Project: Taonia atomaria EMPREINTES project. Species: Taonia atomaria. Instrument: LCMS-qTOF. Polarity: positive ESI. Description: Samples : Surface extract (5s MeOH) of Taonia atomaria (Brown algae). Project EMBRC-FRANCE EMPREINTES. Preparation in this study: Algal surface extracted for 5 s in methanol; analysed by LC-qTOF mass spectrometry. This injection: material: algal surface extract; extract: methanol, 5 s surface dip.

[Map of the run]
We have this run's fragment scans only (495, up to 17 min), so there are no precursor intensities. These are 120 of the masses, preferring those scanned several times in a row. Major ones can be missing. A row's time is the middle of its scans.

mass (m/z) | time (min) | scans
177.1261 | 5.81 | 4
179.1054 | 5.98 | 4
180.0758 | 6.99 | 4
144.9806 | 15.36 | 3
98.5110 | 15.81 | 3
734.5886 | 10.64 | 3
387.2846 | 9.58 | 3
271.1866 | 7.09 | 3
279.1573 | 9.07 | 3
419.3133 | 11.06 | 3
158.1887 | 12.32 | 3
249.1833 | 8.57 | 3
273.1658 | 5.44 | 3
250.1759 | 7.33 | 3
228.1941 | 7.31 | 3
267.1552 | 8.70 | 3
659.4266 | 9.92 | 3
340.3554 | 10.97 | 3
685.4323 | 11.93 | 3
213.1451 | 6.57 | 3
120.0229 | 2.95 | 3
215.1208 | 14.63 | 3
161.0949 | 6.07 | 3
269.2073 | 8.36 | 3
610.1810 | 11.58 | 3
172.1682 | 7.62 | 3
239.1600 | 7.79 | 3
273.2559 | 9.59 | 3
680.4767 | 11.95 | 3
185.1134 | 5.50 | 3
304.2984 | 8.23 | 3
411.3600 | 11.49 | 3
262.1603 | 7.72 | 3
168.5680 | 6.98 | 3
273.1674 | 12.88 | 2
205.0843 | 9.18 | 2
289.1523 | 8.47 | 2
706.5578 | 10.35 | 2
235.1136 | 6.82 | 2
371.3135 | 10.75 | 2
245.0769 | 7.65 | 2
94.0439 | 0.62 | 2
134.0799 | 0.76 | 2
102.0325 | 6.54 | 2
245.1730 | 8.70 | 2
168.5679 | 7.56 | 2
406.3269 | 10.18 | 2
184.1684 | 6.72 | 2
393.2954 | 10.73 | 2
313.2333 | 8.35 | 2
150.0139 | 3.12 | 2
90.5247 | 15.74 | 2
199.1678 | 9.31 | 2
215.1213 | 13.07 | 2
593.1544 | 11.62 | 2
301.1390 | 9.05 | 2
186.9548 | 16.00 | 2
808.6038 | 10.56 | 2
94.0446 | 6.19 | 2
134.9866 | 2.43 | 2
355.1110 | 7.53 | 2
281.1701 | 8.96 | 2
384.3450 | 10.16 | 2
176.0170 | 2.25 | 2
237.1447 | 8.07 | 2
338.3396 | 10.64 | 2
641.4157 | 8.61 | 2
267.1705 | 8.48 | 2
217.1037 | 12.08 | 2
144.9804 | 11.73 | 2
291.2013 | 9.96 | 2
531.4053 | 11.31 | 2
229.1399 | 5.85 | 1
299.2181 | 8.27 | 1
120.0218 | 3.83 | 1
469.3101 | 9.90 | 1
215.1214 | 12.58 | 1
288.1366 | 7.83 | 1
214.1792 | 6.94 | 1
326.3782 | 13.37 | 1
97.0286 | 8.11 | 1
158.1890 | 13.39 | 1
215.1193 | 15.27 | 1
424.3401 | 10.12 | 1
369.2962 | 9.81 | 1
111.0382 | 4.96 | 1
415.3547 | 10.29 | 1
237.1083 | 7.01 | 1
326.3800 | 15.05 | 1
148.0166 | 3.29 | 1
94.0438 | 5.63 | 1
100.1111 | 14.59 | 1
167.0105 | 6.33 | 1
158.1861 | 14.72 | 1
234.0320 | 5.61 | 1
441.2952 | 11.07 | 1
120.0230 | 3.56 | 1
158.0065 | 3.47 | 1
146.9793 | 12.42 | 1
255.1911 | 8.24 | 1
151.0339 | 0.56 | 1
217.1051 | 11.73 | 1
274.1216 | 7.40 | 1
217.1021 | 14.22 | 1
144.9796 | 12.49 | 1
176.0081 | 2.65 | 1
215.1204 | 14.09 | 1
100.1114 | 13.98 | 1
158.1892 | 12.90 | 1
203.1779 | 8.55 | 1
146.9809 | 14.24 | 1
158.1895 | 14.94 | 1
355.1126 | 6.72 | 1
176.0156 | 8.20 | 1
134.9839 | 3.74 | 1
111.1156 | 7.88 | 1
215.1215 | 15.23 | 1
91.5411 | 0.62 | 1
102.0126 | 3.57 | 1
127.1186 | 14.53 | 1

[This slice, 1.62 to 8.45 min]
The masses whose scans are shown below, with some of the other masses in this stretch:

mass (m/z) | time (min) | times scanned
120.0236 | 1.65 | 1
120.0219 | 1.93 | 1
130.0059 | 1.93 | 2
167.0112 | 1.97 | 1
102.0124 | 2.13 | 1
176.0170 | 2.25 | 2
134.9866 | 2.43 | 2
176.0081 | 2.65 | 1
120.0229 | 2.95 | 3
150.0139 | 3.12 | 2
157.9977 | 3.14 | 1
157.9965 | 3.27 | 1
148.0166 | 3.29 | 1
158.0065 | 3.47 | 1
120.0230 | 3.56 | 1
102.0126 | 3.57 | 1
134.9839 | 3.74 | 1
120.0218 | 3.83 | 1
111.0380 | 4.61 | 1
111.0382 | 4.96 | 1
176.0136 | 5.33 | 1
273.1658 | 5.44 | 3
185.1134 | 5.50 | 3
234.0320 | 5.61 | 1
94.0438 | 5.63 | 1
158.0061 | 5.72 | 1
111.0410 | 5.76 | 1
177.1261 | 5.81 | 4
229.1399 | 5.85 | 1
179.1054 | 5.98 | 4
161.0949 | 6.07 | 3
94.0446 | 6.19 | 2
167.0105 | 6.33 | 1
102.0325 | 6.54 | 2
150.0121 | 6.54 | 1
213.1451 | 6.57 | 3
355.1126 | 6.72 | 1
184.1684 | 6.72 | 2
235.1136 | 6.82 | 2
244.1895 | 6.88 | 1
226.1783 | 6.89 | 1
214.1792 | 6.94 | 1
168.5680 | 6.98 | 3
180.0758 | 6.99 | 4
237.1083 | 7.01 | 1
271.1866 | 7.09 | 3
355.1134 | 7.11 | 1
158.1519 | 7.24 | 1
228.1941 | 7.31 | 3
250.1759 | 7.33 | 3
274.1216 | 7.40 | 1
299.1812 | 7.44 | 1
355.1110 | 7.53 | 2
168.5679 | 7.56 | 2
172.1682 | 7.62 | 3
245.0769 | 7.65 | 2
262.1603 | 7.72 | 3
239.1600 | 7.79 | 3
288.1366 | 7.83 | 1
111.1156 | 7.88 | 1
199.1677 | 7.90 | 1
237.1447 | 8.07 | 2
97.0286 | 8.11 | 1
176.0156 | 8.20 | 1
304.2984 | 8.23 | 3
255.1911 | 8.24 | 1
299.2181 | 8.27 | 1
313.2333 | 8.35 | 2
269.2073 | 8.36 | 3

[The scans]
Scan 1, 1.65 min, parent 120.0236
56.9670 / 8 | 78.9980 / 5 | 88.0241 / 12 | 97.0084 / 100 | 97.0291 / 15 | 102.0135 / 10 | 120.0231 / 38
Losses from the precursor: H2O to 102.0135. No formula scored well. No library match.

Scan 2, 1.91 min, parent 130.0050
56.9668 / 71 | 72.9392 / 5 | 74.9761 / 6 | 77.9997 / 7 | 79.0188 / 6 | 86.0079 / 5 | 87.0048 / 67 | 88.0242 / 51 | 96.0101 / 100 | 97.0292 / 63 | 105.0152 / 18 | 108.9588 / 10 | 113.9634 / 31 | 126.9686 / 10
By mass alone: 79.0188 C5H3O+. No formula scored well. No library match.

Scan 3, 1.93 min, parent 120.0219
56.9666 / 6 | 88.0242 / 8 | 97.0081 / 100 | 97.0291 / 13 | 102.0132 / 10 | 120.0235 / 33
Losses from the precursor: H2O to 102.0132. No formula scored well. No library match.

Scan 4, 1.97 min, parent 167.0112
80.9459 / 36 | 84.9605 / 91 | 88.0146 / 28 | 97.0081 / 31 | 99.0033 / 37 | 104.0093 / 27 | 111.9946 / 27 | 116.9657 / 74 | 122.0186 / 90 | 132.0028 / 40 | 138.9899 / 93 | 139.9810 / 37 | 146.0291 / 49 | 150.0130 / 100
Ion formula probably C11H3O2+. Possibly formed in the source. Some main peaks are unassigned, so the spectrum may be mixed.

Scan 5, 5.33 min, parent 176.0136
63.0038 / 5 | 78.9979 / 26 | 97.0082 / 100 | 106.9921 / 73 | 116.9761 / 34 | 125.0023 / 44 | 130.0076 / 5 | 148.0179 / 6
Reads as calcium adduct ion (CaC8H8O2+).

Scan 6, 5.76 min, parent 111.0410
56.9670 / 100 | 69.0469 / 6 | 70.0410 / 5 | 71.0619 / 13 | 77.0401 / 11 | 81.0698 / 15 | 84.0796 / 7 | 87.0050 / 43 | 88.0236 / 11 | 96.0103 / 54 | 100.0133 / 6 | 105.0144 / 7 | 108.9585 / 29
No formula scored well. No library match.

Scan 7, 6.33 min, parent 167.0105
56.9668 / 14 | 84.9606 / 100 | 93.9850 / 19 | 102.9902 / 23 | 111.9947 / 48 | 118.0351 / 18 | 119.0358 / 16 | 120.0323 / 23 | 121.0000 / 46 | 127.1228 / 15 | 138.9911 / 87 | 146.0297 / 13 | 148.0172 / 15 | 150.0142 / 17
Likely metal adduct ion.

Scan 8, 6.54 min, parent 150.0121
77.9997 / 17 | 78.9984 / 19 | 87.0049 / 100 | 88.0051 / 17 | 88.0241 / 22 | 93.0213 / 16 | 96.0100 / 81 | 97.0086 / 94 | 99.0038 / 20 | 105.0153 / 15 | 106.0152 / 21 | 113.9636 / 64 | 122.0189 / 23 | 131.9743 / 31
Losses from the precursor: CO to 122.0189. No formula scored well. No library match.

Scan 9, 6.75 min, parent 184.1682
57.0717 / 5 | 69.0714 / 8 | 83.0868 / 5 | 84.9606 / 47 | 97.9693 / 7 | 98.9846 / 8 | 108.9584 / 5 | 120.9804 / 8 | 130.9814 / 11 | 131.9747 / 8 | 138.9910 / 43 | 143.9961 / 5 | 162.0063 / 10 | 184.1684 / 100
Ion formula probably C11H22NO+. Some main peaks are unassigned, so the spectrum may be mixed.

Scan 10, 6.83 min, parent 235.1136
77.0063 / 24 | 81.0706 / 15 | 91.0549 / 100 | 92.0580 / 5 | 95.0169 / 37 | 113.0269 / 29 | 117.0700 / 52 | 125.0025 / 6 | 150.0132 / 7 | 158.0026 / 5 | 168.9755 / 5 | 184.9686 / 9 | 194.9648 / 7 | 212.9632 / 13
Ion formula probably C14H19OS+.
Peak assignments:
m/z 77.0063 C2H5OS+
m/z 81.0706 C6H9+
m/z 91.0549 C7H7+
m/z 117.0700 C9H9+

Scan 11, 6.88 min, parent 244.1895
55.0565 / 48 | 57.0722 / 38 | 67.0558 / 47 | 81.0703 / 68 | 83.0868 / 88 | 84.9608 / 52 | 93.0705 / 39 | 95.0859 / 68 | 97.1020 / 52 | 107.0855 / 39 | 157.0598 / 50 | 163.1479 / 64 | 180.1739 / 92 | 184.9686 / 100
Ion C13H26NO3+, likely [M+H]+ of C13H25NO3; structure open. Some main peaks are unassigned, so the spectrum may be mixed.

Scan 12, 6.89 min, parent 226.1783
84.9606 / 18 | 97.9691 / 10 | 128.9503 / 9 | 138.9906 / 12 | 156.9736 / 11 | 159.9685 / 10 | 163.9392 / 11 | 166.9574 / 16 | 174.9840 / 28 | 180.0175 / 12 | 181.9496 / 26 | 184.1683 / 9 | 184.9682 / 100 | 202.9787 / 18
Appears at about the same time as scan 11, and together they fit one molecule, C13H25NO3, as [M+H]+ there and [M+H-H2O]+ here. The ion is then C13H24NO2+.

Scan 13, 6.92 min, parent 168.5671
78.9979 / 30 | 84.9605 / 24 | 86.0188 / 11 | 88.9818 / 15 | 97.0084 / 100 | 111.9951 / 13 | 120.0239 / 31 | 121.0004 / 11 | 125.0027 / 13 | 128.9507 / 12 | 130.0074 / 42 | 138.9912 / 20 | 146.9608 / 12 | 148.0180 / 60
No formula scored well. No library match.

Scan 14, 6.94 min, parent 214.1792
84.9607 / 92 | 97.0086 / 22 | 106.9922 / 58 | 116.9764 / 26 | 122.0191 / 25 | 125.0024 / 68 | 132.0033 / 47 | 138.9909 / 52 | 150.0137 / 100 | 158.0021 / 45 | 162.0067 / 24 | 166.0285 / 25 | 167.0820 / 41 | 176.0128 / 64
No formula scored well. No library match.

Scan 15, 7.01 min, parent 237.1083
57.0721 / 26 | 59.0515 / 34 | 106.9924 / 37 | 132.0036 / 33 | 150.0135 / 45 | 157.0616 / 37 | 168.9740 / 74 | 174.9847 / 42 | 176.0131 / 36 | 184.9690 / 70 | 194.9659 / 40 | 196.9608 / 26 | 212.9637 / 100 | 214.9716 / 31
No formula scored well. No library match.

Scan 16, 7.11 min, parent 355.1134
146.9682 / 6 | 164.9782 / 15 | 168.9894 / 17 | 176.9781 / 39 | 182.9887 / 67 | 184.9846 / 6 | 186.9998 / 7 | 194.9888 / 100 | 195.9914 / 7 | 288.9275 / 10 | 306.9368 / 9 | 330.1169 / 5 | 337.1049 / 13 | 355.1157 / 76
Ion C18H20NaO6+, likely [M+Na]+ of C18H20O6; structure open.
Peak assignments:
m/z 182.9887 C5H4NaO6+
m/z 194.9888 C6H4NaO6+
m/z 337.1049 C18H18NaO5+ (loss of H2O)
m/z 355.1157 C18H20NaO6+ precursor

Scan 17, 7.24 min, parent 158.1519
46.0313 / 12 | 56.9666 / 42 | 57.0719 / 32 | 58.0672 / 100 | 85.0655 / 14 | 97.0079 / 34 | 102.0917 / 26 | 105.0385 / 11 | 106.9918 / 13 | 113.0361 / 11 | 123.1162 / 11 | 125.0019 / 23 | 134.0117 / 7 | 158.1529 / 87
Ion formula probably C9H20NO+. This scan alone may not settle the call. Some main peaks are unassigned, so the spectrum may be mixed.

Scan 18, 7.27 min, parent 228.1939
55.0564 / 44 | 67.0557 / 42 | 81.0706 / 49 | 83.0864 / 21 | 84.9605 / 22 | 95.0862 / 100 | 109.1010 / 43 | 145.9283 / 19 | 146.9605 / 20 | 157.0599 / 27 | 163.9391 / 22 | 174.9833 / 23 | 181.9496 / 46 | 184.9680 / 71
Ion formula C13H26NO2+; adduct and structure open. Some main peaks are unassigned, so the spectrum may be mixed.

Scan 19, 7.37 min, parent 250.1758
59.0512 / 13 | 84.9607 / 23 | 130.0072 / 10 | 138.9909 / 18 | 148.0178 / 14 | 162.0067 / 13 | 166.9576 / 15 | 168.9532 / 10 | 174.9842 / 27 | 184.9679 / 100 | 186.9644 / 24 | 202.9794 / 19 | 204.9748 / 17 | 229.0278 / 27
Ion formula C13H25NNaO2+; adduct and structure open. This ion alone may not settle the call. Some main peaks are unassigned, so the spectrum may be mixed.

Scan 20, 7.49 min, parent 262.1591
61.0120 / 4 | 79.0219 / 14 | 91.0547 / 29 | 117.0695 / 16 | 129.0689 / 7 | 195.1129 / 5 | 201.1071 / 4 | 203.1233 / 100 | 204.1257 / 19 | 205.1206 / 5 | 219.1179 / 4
By mass alone: 117.0695 C9H9+, 91.0547 C7H7+. Commonly read as 91.0547 (benzyl or tropylium), though other structures fit. No formula scored well. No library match.

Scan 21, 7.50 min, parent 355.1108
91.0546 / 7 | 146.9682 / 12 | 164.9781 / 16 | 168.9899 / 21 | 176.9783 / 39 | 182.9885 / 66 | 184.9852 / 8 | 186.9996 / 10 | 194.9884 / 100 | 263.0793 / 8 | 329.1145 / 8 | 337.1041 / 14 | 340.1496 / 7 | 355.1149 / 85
Losses from the precursor: H2O to 337.1041. By mass alone: 91.0546 C7H7+. No formula scored well. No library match.

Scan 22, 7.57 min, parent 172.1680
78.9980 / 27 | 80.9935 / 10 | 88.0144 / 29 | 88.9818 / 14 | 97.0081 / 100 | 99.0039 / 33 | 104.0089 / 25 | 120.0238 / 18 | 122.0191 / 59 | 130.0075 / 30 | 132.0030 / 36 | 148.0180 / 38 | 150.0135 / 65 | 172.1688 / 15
Ion formula probably C10H22NO+. Some main peaks are unassigned, so the spectrum may be mixed.

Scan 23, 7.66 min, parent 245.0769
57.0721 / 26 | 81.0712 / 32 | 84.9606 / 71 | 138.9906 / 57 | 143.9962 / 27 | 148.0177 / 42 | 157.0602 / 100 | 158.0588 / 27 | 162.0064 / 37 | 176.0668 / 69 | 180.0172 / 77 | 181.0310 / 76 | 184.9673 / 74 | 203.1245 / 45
Ion formula probably C12H14NaO4+. Some main peaks are unassigned, so the spectrum may be mixed.

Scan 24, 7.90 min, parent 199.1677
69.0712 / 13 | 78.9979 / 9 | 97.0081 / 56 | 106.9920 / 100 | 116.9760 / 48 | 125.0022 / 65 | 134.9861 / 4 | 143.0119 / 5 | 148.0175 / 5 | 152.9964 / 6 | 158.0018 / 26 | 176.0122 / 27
Ion C12H23O2+, likely [M+H]+ of C12H22O2; structure open. Some main peaks are unassigned, so the spectrum may be mixed.

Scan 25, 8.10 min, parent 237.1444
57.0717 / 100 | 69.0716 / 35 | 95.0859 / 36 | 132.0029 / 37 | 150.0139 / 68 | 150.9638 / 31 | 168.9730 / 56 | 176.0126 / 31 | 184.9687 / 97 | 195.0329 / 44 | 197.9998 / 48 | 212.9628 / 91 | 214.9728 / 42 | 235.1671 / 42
By mass alone: 95.0859 C7H11+. No formula scored well. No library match.

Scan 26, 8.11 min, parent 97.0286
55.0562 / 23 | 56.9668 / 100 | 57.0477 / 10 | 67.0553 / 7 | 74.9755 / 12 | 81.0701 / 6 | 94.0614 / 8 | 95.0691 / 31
No formula scored well. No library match.

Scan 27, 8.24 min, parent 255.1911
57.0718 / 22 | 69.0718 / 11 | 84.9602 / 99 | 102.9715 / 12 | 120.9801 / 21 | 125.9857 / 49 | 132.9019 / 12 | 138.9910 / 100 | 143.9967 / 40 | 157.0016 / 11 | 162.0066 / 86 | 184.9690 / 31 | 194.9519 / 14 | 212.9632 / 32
No formula scored well. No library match.

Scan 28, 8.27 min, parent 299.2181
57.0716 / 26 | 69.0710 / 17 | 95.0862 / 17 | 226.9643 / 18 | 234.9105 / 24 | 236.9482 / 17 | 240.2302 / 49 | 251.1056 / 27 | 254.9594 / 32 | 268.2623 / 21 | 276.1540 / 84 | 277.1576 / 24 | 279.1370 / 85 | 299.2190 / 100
By mass alone: 95.0862 C7H11+, 69.0710 C5H9+. No formula scored well. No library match.

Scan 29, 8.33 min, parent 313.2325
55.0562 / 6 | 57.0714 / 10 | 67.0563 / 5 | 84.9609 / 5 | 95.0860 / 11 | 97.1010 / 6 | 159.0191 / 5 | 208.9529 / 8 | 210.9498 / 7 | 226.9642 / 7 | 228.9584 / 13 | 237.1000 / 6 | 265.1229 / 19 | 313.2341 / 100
By mass alone: 97.1010 C7H13+, 95.0860 C7H11+. No formula scored well. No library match.

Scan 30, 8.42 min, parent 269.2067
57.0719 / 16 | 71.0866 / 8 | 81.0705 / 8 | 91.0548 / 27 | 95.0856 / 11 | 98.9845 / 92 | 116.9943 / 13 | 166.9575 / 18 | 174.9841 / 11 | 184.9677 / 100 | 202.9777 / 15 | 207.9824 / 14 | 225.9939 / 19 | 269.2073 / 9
By mass alone: 95.0856 C7H11+, 81.0705 C6H9+, 71.0866 C5H11+. No formula scored well. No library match.

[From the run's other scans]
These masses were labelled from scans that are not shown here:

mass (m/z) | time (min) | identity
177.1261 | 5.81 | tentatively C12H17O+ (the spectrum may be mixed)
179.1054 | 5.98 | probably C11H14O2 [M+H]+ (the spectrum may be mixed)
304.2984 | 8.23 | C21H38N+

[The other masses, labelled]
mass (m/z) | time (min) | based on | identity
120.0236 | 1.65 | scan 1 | no label
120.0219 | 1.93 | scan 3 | no label
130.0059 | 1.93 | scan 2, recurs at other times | no label (perhaps background, or a peak's tail)
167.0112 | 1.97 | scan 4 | tentatively C11H3O2+ (the spectrum may be mixed)
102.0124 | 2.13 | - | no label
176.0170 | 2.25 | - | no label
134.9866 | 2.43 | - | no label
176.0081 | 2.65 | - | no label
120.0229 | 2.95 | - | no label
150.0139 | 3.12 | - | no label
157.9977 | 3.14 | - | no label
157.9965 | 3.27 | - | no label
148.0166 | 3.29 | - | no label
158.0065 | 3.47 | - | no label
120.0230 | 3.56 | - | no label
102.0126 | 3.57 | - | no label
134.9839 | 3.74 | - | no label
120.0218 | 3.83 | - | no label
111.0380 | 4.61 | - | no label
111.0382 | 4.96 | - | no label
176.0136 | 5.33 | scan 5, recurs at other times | probably a calcium adduct ion (perhaps background, or a peak's tail)
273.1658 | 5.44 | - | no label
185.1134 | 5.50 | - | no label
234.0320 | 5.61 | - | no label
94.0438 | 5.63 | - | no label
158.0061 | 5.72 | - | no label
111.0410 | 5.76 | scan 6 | no label
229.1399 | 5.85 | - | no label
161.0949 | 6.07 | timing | probably [M+H-H2O]+ of the molecule that gives 179.1054 (C11H14O2)
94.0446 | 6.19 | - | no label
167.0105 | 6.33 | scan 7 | probably a metal adduct ion
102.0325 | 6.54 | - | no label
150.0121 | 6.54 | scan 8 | no label
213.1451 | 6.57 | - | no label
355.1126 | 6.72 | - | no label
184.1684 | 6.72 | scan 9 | tentatively C11H22NO+ (the spectrum may be mixed)
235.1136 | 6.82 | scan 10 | tentatively C14H19OS+
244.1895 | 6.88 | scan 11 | probably C13H25NO3 [M+H]+ (the spectrum may be mixed)
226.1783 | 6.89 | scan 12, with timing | probably [M+H-H2O]+ of the molecule that gives 244.1895 (C13H25NO3)
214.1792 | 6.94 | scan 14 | no label
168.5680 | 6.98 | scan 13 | no label
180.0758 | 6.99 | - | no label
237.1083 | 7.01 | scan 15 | no label
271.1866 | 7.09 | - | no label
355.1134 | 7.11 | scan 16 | probably C18H20O6 [M+Na]+
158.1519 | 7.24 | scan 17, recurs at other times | tentatively C9H20NO+ (the spectrum may be mixed) (perhaps background, or a peak's tail)
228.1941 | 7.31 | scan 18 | probably C13H26NO2+ (the spectrum may be mixed)
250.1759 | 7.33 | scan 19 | probably C13H25NNaO2+ (the spectrum may be mixed)
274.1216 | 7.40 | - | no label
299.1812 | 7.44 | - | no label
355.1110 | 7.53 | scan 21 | no label
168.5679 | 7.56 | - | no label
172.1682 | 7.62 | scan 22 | tentatively C10H22NO+ (the spectrum may be mixed)
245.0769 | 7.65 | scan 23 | tentatively C12H14NaO4+ (the spectrum may be mixed)
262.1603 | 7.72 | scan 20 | no label
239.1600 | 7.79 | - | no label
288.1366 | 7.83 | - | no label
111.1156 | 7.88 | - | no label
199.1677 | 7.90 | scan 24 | probably C12H22O2 [M+H]+ (the spectrum may be mixed)
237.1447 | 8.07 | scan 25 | no label
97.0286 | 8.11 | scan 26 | no label
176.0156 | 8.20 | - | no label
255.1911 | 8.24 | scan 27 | no label
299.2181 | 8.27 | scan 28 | no label
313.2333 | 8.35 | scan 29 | no label
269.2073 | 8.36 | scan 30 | no label

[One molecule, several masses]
- At 5.98 min, 2 masses probably come from one molecule, C11H14O2: 179.1054 [M+H]+ and 161.0949 [M+H-H2O]+.
- At 6.88 min, 2 masses probably come from one molecule, C13H25NO3: 244.1895 [M+H]+ and 226.1783 [M+H-H2O]+.